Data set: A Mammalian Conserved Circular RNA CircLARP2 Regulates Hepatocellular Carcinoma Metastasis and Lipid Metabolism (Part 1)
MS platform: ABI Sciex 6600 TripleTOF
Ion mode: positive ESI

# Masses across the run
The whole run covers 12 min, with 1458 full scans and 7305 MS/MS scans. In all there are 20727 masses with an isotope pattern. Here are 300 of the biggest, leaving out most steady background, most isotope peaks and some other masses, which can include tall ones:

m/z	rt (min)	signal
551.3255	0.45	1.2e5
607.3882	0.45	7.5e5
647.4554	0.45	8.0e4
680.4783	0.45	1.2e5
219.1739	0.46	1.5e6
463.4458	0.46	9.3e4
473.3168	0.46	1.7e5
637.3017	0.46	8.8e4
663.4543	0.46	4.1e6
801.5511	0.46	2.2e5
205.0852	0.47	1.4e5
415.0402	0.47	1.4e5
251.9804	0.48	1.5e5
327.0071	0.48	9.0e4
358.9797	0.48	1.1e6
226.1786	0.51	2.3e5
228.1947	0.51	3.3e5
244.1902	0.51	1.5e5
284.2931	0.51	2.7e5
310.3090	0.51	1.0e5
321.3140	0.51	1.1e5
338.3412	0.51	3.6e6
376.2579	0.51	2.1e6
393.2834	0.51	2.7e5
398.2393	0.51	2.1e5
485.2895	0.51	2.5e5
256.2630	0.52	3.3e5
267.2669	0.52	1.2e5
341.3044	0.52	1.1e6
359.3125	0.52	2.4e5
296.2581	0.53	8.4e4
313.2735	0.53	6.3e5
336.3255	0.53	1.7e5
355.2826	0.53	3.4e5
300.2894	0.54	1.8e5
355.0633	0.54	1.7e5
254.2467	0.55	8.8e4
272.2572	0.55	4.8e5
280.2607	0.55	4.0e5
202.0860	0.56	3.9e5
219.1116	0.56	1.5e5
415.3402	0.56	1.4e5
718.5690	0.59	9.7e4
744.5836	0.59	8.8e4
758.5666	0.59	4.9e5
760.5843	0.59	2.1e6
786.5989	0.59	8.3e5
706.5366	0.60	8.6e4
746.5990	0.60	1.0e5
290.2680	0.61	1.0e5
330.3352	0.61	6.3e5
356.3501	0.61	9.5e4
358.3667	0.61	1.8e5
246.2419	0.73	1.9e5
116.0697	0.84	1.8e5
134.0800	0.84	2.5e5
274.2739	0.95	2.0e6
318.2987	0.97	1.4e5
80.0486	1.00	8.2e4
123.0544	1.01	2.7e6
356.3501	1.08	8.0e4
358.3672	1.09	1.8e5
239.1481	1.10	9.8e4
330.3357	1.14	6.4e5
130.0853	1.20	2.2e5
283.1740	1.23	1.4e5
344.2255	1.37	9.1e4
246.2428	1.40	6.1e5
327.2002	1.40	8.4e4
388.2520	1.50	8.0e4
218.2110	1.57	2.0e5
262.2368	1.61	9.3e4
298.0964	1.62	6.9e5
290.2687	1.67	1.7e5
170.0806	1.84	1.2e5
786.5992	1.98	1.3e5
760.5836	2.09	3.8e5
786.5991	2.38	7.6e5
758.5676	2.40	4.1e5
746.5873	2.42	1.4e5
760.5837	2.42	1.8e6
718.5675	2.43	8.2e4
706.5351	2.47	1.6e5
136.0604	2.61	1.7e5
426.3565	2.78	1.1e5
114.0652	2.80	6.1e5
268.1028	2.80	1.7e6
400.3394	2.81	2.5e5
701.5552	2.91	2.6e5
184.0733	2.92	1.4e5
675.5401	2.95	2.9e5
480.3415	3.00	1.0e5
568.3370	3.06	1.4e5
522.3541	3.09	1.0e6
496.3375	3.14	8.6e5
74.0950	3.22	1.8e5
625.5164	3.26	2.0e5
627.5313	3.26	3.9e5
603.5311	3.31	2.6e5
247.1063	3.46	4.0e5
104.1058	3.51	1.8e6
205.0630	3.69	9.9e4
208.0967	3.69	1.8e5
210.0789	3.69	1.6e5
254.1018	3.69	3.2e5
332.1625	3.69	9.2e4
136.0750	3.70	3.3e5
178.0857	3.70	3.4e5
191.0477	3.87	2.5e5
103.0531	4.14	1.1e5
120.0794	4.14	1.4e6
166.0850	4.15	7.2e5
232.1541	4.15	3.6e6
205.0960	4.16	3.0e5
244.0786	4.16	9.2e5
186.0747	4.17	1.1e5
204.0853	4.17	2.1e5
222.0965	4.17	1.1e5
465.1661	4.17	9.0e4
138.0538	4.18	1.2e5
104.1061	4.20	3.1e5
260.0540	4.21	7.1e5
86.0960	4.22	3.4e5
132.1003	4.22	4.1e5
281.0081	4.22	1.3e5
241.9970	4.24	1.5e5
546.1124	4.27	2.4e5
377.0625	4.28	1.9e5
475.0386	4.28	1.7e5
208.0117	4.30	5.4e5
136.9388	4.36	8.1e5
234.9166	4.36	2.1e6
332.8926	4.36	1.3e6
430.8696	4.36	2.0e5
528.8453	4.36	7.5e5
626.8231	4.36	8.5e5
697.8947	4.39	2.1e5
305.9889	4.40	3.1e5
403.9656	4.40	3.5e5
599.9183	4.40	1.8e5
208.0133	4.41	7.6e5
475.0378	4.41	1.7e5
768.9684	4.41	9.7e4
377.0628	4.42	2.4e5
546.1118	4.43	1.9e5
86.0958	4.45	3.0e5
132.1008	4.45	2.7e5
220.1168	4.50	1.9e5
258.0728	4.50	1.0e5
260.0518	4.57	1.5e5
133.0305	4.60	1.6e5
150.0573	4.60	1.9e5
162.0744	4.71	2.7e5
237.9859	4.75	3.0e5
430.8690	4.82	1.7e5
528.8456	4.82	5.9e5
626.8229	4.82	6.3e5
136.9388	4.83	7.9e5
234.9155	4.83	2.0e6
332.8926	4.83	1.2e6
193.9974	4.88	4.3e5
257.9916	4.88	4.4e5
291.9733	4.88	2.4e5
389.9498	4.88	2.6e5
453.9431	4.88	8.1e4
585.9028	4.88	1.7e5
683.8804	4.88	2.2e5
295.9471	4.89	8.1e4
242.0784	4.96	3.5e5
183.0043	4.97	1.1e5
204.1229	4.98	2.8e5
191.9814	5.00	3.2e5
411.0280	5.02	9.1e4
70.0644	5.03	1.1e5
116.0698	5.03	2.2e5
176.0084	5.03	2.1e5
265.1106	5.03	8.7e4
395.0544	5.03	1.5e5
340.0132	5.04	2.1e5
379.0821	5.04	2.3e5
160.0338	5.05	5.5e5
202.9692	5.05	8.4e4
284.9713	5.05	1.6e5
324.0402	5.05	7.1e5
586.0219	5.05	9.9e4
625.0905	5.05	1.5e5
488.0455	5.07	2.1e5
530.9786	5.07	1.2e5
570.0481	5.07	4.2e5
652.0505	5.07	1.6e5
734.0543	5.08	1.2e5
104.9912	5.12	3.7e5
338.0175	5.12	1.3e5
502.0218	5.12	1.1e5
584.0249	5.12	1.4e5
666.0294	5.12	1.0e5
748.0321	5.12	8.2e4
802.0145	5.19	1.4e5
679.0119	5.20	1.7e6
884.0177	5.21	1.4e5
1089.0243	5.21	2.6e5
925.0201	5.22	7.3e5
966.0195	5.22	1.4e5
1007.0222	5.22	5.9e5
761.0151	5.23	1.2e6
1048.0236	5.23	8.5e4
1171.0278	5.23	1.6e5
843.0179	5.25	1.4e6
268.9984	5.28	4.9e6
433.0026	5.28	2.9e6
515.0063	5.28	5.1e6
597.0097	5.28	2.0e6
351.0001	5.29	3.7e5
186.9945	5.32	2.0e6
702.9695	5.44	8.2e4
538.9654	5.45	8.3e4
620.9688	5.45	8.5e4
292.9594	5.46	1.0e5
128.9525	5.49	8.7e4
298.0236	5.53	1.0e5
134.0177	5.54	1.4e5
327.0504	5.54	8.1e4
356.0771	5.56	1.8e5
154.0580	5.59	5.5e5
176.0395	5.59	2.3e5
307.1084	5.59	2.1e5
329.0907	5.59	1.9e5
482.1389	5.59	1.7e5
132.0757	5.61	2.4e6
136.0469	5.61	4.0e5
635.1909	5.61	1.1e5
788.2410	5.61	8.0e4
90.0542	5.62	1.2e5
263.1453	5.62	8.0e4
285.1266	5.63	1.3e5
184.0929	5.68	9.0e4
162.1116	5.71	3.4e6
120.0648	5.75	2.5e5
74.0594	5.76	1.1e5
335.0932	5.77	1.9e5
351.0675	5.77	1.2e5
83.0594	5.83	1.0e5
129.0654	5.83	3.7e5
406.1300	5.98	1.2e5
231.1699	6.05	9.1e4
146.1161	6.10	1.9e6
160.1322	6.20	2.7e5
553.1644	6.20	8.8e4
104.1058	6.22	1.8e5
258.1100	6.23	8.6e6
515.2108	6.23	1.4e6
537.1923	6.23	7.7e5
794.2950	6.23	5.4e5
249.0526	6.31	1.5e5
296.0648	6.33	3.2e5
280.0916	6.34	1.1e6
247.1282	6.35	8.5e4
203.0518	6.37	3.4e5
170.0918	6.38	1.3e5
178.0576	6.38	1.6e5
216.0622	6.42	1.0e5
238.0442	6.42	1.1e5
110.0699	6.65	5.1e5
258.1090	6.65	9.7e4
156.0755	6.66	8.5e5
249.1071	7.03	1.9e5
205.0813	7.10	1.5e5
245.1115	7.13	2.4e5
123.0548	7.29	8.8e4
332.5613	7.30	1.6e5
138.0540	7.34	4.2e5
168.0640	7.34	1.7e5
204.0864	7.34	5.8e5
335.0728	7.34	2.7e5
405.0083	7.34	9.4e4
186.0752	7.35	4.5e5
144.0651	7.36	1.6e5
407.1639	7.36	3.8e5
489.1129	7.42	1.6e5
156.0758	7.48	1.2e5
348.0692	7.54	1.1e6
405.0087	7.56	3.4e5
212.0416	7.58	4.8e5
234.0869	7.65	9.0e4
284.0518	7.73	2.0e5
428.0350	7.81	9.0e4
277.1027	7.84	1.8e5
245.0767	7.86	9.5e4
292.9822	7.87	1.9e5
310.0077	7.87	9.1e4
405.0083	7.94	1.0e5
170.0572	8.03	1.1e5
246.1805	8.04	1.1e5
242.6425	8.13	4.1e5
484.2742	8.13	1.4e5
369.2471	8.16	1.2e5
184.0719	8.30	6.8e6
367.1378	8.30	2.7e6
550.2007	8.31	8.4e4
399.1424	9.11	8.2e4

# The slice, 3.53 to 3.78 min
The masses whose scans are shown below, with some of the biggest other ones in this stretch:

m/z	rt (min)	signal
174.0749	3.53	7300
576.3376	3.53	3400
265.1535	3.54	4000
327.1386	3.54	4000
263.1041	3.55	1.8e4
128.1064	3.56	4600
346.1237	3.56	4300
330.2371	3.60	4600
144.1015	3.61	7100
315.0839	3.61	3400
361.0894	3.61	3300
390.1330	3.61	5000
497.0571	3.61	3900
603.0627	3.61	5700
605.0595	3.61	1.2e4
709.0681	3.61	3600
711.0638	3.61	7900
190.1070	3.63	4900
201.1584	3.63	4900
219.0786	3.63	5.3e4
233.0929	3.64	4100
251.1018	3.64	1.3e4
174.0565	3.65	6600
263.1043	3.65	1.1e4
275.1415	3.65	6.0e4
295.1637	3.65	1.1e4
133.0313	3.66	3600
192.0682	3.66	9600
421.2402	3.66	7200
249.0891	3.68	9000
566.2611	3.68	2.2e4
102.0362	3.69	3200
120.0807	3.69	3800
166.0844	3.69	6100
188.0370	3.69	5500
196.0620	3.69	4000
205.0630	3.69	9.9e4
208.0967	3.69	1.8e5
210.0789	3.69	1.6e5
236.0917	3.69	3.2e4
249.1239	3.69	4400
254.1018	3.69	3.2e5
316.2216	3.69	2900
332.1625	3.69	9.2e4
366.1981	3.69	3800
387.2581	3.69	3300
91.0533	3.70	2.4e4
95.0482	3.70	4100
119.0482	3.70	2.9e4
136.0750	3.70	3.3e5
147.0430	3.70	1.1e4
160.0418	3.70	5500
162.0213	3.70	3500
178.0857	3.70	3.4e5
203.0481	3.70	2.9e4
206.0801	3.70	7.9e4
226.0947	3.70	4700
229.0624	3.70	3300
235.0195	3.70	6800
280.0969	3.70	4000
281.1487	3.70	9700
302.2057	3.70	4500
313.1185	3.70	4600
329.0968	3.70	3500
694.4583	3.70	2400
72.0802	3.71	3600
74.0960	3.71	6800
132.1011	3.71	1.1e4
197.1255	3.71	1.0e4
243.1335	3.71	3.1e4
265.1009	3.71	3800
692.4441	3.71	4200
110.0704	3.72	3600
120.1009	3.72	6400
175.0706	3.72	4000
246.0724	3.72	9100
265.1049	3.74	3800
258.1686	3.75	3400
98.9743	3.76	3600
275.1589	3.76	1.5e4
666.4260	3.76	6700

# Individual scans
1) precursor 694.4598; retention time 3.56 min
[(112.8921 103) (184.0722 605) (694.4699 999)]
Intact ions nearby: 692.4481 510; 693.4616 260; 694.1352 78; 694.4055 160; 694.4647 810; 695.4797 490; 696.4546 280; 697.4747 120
Likely the lipid PS 29:0 (C35H68NO10P, [M+H]+). A better scan would help confirm this.
Fragment ions:
694.4699 = C35H69NO10P+ precursor
184.0722 = C5H15NO4P+

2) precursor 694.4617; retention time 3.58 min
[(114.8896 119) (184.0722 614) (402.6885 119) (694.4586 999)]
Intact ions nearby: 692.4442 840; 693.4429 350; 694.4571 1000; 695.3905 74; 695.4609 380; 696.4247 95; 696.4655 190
Likely the lipid PS 29:0 (C35H68NO10P, [M+H]+). A better scan would help confirm this.
Fragment ions:
694.4586 = C35H69NO10P+ precursor
184.0722 = C5H15NO4P+

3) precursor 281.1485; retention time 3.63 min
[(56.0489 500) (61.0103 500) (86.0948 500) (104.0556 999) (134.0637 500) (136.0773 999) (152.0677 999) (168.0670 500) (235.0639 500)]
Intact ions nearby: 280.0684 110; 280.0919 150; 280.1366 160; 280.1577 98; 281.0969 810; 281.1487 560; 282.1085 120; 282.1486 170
Ion formula C14H21N2O4+; adduct and structure open. A better scan would help confirm this. Some main peaks are unassigned, so the spectrum may be mixed. The spectrum may be mixed.

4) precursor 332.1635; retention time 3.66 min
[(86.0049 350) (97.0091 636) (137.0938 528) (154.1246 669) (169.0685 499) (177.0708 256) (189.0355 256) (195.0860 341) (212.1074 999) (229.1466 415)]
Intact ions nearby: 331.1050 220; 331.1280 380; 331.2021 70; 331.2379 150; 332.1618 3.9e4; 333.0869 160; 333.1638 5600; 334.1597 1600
Formula: undetermined. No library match.

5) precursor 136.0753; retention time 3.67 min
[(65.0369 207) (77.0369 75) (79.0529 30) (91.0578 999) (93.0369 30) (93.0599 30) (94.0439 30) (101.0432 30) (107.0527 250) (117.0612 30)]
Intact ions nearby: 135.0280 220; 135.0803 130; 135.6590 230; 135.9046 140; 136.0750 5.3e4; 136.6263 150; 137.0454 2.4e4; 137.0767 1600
Ion formula C8H10NO+; adduct and structure open. A better scan would help confirm this. Some main peaks are unassigned, so the spectrum may be mixed.

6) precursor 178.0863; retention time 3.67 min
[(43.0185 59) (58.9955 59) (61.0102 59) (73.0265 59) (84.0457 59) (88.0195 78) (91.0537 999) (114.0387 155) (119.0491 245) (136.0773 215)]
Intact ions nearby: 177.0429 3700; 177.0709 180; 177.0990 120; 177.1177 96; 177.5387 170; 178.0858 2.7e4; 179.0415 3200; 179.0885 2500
Ion formula C10H12NO2+; adduct and structure open.
Fragment ions:
119.0491 = C8H7O+ (C2H5NO lost)
91.0537 = C7H7+ (C3H5NO2 lost)
43.0185 = C2H3O+ (C8H9NO lost)

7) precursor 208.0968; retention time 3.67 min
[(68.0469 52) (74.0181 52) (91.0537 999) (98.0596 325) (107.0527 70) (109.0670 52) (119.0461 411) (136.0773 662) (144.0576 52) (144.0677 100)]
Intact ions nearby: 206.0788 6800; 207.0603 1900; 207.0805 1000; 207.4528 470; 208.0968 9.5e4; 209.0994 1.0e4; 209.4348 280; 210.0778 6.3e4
Ion formula C11H14NO3+; adduct and structure open.
Fragment ions:
98.0596 = C5H8NO+ (C6H6O2 lost)
91.0537 = C7H7+ (C4H7NO3 lost)

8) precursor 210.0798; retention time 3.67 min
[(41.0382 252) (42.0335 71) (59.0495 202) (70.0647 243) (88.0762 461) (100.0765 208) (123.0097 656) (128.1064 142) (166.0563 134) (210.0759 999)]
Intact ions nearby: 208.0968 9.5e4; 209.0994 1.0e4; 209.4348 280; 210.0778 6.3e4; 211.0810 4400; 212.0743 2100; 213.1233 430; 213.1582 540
Formula candidates: C7H16NO4S+ 0.76. Assuming C7H16NO4S+: assigned product ions: 128.1064 C7H14NO+, 123.0097 C3H7O3S+, 100.0765 C5H10NO+, 88.0762 C4H10NO+, 70.0647 C4H8N+, 59.0495 C3H7O+, 42.0335 C2H4N+, 41.0382 C3H5+. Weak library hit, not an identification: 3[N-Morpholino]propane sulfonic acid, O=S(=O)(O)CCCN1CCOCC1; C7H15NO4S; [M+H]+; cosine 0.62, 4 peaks. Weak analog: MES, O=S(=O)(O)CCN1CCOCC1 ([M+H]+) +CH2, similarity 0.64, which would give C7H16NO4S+.

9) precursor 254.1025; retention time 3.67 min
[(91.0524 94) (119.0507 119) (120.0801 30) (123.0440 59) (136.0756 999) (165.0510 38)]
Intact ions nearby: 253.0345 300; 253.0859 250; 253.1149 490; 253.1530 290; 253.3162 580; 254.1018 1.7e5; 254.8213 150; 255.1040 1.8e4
[M+H]+ of C12H15NO5; best candidate, uncertain: N-Lactoyl-tyrosine (N-Lac-Tyr), CC(O)C(=O)NC(Cc1ccc(O)cc1)C(=O)O. Likely class: Carboxylic acids and derivatives.
Fragment ions:
136.0756 = C8H10NO+ (C4H6O4 lost)
123.0440 = C7H7O2+ (C5H9NO3 lost)
Candidates for C12H15NO5 [M+H]+, with the chance of each:
N-Lactoyl-tyrosine (N-Lac-Tyr), CC(O)C(=O)NC(Cc1ccc(O)cc1)C(=O)O (0.67)
none of these (0.33)

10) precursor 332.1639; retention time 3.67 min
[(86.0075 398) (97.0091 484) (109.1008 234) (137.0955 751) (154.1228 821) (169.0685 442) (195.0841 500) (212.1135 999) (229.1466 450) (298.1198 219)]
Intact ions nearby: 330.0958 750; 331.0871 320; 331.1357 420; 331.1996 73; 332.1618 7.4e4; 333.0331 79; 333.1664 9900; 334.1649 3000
Low-mass fragments fit 109.1008 C8H13+. Formula candidates: C14H26N3O4S+ 0.09. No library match.

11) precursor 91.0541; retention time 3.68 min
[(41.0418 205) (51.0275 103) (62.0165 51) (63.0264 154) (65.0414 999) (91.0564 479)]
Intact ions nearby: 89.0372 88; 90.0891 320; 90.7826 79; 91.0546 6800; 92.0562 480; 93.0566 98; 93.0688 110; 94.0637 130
Appears at about the same time as scan 6, which has this ion among its fragments, so it may be a piece formed before the scan. Without that clue: Best ion formula, uncertain: C7H7+. Possibly formed in the source. Some main peaks are unassigned, so the spectrum may be mixed.

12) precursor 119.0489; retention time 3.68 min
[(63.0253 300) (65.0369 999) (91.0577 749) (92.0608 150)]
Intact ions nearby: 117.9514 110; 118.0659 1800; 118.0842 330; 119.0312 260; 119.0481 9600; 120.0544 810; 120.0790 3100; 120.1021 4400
Appears at about the same time as scan 6, which has this ion among its fragments, so it may be a piece broken off in the ion source. Going by this scan only: Ion formula C8H7O+; adduct and structure open. Another ion of the same compound would help confirm this. Some main peaks are unassigned, so the spectrum may be mixed.

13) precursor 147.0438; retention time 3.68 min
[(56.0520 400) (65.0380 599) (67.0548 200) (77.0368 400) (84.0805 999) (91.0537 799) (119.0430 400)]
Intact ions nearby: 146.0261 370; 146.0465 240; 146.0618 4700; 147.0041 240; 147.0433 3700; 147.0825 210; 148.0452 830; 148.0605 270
Low-mass fragments fit 84.0805 C5H10N+, 67.0548 C5H7+. Formula: undetermined. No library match.

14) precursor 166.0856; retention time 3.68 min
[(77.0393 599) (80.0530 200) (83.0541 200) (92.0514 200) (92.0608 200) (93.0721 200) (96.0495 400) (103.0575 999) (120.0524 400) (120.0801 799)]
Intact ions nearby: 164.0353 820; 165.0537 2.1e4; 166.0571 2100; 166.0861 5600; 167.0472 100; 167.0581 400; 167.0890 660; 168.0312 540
C9H12NO2+; most likely C9H11NO2 as [M+H]+. No structure assigned. Some main peaks are unassigned, so the spectrum may be mixed.

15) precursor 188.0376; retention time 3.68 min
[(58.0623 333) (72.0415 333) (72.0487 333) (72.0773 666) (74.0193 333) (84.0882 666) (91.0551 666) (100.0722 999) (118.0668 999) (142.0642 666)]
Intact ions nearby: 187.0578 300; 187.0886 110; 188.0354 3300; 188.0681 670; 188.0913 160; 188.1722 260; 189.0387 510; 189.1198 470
Ion formula C7H10NO3S+; adduct and structure open. Another ion of the same compound would help confirm this. Some main peaks are unassigned, so the spectrum may be mixed.

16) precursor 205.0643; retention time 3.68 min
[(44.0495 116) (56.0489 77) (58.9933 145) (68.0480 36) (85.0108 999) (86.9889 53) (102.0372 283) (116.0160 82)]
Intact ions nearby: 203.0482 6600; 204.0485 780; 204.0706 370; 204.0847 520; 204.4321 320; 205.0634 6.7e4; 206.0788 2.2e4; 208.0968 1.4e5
C7H13N2O3S+; most likely C7H12N2O3S as [M+H]+. No structure assigned. Likely class: Carboxylic acids and derivatives.
Fragment ions:
116.0160 = C4H6NOS+ (C3H7NO2 lost)
102.0372 = C4H8NS+ (C3H5NO3 lost)
86.9889 = C3H3OS+ (C4H10N2O2 lost)
85.0108 = C4H5S+ (C3H8N2O3 lost)
56.0489 = C3H6N+ (C4H7NO3S lost)
44.0495 = C2H6N+ (C5H7NO3S lost)
Candidates for C7H12N2O3S [M+H]+, with the chance of each:
2-[(2-methyl-1,3-thiazolidine-4-carbonyl)amino]acetic acid, CC1NC(C(=O)NCC(=O)O)CS1 (0.24)
C=CSCC(N)C(=O)NCC(=O)O (in silico) (0.04)
none of these (0.72)

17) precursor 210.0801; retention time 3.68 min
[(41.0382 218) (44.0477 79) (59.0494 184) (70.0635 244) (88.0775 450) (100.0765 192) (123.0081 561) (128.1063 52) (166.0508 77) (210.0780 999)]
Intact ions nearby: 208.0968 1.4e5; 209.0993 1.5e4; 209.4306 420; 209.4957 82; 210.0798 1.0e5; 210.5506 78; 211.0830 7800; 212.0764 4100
Ion formula C7H16NO4S+; adduct and structure open.

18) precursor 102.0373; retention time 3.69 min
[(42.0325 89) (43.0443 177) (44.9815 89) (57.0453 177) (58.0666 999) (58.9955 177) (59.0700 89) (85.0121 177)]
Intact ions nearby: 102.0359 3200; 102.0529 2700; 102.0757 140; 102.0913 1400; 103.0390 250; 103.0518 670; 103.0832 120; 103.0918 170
Elutes with scan 16, which has this ion among its fragments, so it may be a piece formed before the scan. Going by this scan only: Best ion formula, uncertain: C4H8NS+. Possibly formed in the source. The spectrum may be mixed.

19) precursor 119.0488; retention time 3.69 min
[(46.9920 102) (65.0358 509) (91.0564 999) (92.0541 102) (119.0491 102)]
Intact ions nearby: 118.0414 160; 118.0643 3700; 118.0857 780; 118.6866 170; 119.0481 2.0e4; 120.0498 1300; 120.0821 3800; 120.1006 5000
Comes out with scan 6, whose fragments include this mass, so it may be a piece formed before the scan. From this scan alone: Ion formula C8H7O+; adduct and structure open. Possibly formed in the source.

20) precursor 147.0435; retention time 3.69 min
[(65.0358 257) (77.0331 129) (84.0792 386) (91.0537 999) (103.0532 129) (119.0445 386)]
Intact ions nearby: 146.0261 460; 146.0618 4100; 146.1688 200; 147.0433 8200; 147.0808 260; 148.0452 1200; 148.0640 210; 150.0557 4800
Precursor loses CO2 to 103.0532. Low-mass fragments fit 84.0792 C5H10N+. Formula: undetermined. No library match.

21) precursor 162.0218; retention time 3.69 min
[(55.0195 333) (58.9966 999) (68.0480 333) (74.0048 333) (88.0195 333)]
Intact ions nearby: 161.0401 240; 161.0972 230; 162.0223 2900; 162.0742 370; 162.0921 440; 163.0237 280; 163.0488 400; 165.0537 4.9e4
Best ion formula, uncertain: C5H8NO3S+. Some main peaks are unassigned, so the spectrum may be mixed.

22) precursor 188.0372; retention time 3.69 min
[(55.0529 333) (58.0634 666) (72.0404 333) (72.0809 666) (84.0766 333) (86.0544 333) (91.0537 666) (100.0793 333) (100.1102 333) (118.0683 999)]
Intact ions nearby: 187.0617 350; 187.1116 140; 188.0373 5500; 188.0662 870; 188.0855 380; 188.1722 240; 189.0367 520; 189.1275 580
Ion formula C7H10NO3S+; adduct and structure open. Another ion of the same compound would help confirm this. Some main peaks are unassigned, so the spectrum may be mixed.

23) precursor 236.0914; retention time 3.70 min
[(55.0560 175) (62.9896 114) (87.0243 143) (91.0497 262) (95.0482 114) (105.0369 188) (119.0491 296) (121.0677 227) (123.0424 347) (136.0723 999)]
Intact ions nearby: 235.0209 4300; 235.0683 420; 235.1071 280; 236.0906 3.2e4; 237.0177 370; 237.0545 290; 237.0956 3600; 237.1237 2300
Best ion formula, uncertain: C12H14NO4+.

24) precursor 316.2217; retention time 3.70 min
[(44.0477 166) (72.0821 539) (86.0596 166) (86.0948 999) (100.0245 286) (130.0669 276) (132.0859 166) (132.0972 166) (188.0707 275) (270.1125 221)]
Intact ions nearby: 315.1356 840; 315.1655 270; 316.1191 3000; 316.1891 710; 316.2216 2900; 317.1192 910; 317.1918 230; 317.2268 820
Best ion formula, uncertain: C15H30N3O4+. The call may need more than this one scan. Some main peaks are unassigned, so the spectrum may be mixed. The spectrum may be mixed.

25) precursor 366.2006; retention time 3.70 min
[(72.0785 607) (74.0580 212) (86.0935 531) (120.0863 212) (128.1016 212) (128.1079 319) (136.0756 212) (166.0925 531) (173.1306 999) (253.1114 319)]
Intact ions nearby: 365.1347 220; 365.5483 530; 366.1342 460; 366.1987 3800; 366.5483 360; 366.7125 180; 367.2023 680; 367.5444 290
Best ion formula, uncertain: C18H28N3O5+. The call may need more than this one scan.

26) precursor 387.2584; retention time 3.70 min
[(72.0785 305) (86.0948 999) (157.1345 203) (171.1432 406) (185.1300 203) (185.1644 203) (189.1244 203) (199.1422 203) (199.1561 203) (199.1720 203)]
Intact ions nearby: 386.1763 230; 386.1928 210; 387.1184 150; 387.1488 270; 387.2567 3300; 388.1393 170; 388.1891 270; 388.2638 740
Ion formula C18H35N4O5+; adduct and structure open. A better scan would help confirm this. Some main peaks are unassigned, so the spectrum may be mixed.

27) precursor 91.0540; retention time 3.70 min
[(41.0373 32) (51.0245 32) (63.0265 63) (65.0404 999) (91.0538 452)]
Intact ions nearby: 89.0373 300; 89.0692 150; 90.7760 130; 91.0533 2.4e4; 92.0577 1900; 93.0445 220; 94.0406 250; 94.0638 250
Appears at about the same time as scan 6, whose fragments include this mass, so it may be a piece broken off in the ion source. From this scan alone: Ion formula C7H7+; adduct and structure open. Possibly formed in the source. Some main peaks are unassigned, so the spectrum may be mixed.

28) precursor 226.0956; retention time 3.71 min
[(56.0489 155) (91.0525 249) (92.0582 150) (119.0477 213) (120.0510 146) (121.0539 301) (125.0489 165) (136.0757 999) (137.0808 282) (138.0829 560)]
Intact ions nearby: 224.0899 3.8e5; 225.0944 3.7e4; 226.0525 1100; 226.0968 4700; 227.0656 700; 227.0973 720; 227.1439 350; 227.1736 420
Low-mass fragments fit 56.0489 C3H6N+. Formula: undetermined. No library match. The spectrum may be mixed.

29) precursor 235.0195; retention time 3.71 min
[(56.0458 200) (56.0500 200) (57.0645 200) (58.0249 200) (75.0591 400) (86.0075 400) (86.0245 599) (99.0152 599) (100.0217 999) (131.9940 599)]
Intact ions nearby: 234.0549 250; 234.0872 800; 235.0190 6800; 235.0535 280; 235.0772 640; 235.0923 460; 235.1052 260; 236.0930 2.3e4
Formula: undetermined. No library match.

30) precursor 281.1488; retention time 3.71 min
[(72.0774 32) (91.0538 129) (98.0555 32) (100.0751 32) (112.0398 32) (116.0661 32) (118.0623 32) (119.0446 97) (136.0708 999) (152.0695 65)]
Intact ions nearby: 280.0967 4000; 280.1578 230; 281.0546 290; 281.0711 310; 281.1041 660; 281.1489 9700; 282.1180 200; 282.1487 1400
Tyrosyl-Valine, CC(C)C(NC(=O)C(N)Cc1ccc(O)cc1)C(=O)O or a close isomer (C14H20N2O4, [M+H]+). Some main peaks are unassigned, so the spectrum may be mixed.

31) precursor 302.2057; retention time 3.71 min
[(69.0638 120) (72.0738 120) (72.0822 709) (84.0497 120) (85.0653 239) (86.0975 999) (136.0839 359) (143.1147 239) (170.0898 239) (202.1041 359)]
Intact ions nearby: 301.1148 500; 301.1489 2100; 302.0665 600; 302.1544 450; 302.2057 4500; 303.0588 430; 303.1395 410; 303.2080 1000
Ion formula C14H28N3O4+; adduct and structure open. A better scan would help confirm this.

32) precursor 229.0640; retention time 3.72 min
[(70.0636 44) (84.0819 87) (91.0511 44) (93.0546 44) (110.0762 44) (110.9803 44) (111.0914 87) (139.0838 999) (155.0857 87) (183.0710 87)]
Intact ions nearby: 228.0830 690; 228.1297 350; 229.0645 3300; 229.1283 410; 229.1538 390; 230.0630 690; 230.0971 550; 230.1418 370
Low-mass fragments fit 155.0857 C12H11+, 111.0914 C6H11N2+, 84.0819 C5H10N+. Formula: undetermined. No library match.

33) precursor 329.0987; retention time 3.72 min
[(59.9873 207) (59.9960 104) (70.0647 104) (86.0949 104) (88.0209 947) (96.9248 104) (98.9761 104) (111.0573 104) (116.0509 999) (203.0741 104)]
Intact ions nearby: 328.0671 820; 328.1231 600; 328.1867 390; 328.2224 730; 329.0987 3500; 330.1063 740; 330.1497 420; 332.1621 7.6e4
Low-mass fragments fit 86.0949 C5H12N+, 70.0647 C4H8N+. Formula: undetermined. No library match.

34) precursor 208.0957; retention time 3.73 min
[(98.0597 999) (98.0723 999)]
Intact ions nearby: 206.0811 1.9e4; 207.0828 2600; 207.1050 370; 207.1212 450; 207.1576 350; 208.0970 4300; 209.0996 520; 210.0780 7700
Ion formula C11H14NO3+; adduct and structure open. A better scan would help confirm this.
Fragment ions:
98.0597 = C5H8NO+ (C6H6O2 lost)

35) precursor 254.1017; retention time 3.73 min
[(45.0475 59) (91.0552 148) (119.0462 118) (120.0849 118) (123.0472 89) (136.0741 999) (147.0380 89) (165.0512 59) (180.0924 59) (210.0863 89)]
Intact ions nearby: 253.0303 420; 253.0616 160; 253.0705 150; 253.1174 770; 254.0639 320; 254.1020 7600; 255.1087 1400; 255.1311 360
Formula candidates: C12H16NO5+ 0.75. Top candidate: [M+H]+ of C12H15NO5. Assuming C12H16NO5+: assigned product ions: 136.0741 C8H10NO+, 91.0552 C7H7+. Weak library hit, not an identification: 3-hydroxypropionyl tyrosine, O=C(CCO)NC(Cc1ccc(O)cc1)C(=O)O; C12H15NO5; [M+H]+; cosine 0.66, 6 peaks.

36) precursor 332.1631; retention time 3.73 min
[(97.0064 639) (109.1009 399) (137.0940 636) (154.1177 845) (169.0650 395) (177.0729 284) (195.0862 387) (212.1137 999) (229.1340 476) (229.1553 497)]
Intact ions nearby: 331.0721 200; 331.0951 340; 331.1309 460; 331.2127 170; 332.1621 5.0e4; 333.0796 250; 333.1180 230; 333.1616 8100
Best ion formula, uncertain: C14H26N3O4S+. The call may need more than this one scan.
Fragment ions:
229.1553 = C11H21N2O3+ (C3H5NOS lost)
229.1340 = C14H17N2O+
177.0729 = C11H13S+
109.1009 = C8H13+
Candidates for C14H25N3O4S [M+H]+, with the chance of each:
Cys-Ile-Pro, CCC(C)C(NC(=O)C(N)CS)C(=O)N1CCCC1C(=O)O (0.20)
none of these (0.80)

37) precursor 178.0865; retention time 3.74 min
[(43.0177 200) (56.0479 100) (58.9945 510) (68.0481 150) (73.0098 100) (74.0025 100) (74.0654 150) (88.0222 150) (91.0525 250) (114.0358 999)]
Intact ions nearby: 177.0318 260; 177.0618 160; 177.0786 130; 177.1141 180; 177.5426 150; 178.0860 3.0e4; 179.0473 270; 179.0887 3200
Ion formula C10H12NO2+; adduct and structure open. A better scan would help confirm this. Some main peaks are unassigned, so the spectrum may be mixed.

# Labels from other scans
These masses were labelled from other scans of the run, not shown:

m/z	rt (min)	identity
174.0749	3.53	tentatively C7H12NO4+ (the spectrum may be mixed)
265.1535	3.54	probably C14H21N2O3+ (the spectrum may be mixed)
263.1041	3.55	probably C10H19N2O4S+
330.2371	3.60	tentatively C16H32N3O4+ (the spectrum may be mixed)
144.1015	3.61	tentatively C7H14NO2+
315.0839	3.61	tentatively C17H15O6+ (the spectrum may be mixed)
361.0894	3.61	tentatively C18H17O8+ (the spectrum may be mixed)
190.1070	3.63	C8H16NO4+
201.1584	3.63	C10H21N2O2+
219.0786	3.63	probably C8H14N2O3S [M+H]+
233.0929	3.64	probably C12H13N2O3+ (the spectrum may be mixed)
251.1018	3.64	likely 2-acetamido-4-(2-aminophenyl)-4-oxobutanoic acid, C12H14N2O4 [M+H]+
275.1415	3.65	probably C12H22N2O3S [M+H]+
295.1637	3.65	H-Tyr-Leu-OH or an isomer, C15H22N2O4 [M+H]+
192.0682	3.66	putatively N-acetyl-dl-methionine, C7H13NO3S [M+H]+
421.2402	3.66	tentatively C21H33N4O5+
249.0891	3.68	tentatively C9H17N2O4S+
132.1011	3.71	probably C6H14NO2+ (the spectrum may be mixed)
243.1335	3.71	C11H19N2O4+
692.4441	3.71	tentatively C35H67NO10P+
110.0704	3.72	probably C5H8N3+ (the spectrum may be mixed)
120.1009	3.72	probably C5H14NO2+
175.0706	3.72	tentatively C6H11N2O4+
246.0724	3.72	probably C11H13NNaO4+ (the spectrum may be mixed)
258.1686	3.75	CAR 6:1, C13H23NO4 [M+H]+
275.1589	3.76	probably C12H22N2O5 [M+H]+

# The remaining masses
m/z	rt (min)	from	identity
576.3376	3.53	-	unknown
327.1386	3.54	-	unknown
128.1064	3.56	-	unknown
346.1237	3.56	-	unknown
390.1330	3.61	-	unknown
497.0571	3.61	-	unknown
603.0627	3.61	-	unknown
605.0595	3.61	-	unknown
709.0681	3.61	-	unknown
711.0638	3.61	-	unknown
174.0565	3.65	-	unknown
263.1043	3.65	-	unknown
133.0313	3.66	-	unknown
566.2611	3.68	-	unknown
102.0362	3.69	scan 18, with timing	C4H8NS+, probably an in-source fragment of the molecule that gives 205.0630 (C7H12N2O3S)
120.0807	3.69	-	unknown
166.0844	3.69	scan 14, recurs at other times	probably C9H11NO2 [M+H]+ (the spectrum may be mixed) (perhaps background, or a peak's tail)
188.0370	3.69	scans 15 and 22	probably C7H10NO3S+ (the spectrum may be mixed)
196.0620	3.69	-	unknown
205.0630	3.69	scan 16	probably C7H12N2O3S [M+H]+
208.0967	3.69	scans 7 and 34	C11H14NO3+
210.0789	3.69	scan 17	probably C7H16NO4S+
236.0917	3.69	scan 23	tentatively C12H14NO4+
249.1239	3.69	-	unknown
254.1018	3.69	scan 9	tentatively N-Lactoyl-tyrosine (N-Lac-Tyr), C12H15NO5 [M+H]+
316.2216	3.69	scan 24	tentatively C15H30N3O4+ (the spectrum may be mixed)
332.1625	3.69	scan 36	tentatively C14H26N3O4S+
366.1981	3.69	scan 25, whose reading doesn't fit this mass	unknown
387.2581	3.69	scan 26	probably C18H35N4O5+ (the spectrum may be mixed)
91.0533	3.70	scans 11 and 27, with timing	C7H7+, probably an in-source fragment of the molecule that gives 178.0857 (C10H12NO2+)
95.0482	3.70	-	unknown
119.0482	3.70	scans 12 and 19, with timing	C8H7O+, probably an in-source fragment of the molecule that gives 178.0857 (C10H12NO2+)
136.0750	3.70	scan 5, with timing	C8H10NO+, probably an in-source fragment of the molecule that gives 254.1018 (tentatively N-Lactoyl-tyrosine (N-Lac-Tyr))
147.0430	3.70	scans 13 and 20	unknown
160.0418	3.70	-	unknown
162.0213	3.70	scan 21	tentatively C5H8NO3S+ (the spectrum may be mixed)
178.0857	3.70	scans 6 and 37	C10H12NO2+
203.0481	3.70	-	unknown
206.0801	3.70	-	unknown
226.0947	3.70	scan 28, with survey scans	probably an isotope peak of 224.0900
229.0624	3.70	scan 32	unknown
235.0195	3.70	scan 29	unknown
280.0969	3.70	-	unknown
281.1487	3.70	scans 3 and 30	likely Tyrosyl-Valine or an isomer, C14H20N2O4 [M+H]+ (the spectrum may be mixed)
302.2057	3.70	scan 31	probably C14H28N3O4+
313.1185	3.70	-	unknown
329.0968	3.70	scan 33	unknown
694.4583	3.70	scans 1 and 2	likely PS 29:0, C35H68NO10P [M+H]+
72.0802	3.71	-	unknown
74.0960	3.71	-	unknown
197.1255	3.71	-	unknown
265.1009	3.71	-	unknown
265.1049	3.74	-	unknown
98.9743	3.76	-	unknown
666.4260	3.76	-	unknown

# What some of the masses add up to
- At 3.69 min, 2 masses probably come from one molecule, tentatively N-Lactoyl-tyrosine (N-Lac-Tyr) (C12H15NO5): 254.1018 [M+H]+ and 136.0750 fragment.
- At 3.69 min, 2 masses probably come from one molecule, C7H12N2O3S: 205.0630 [M+H]+ and 102.0362 fragment.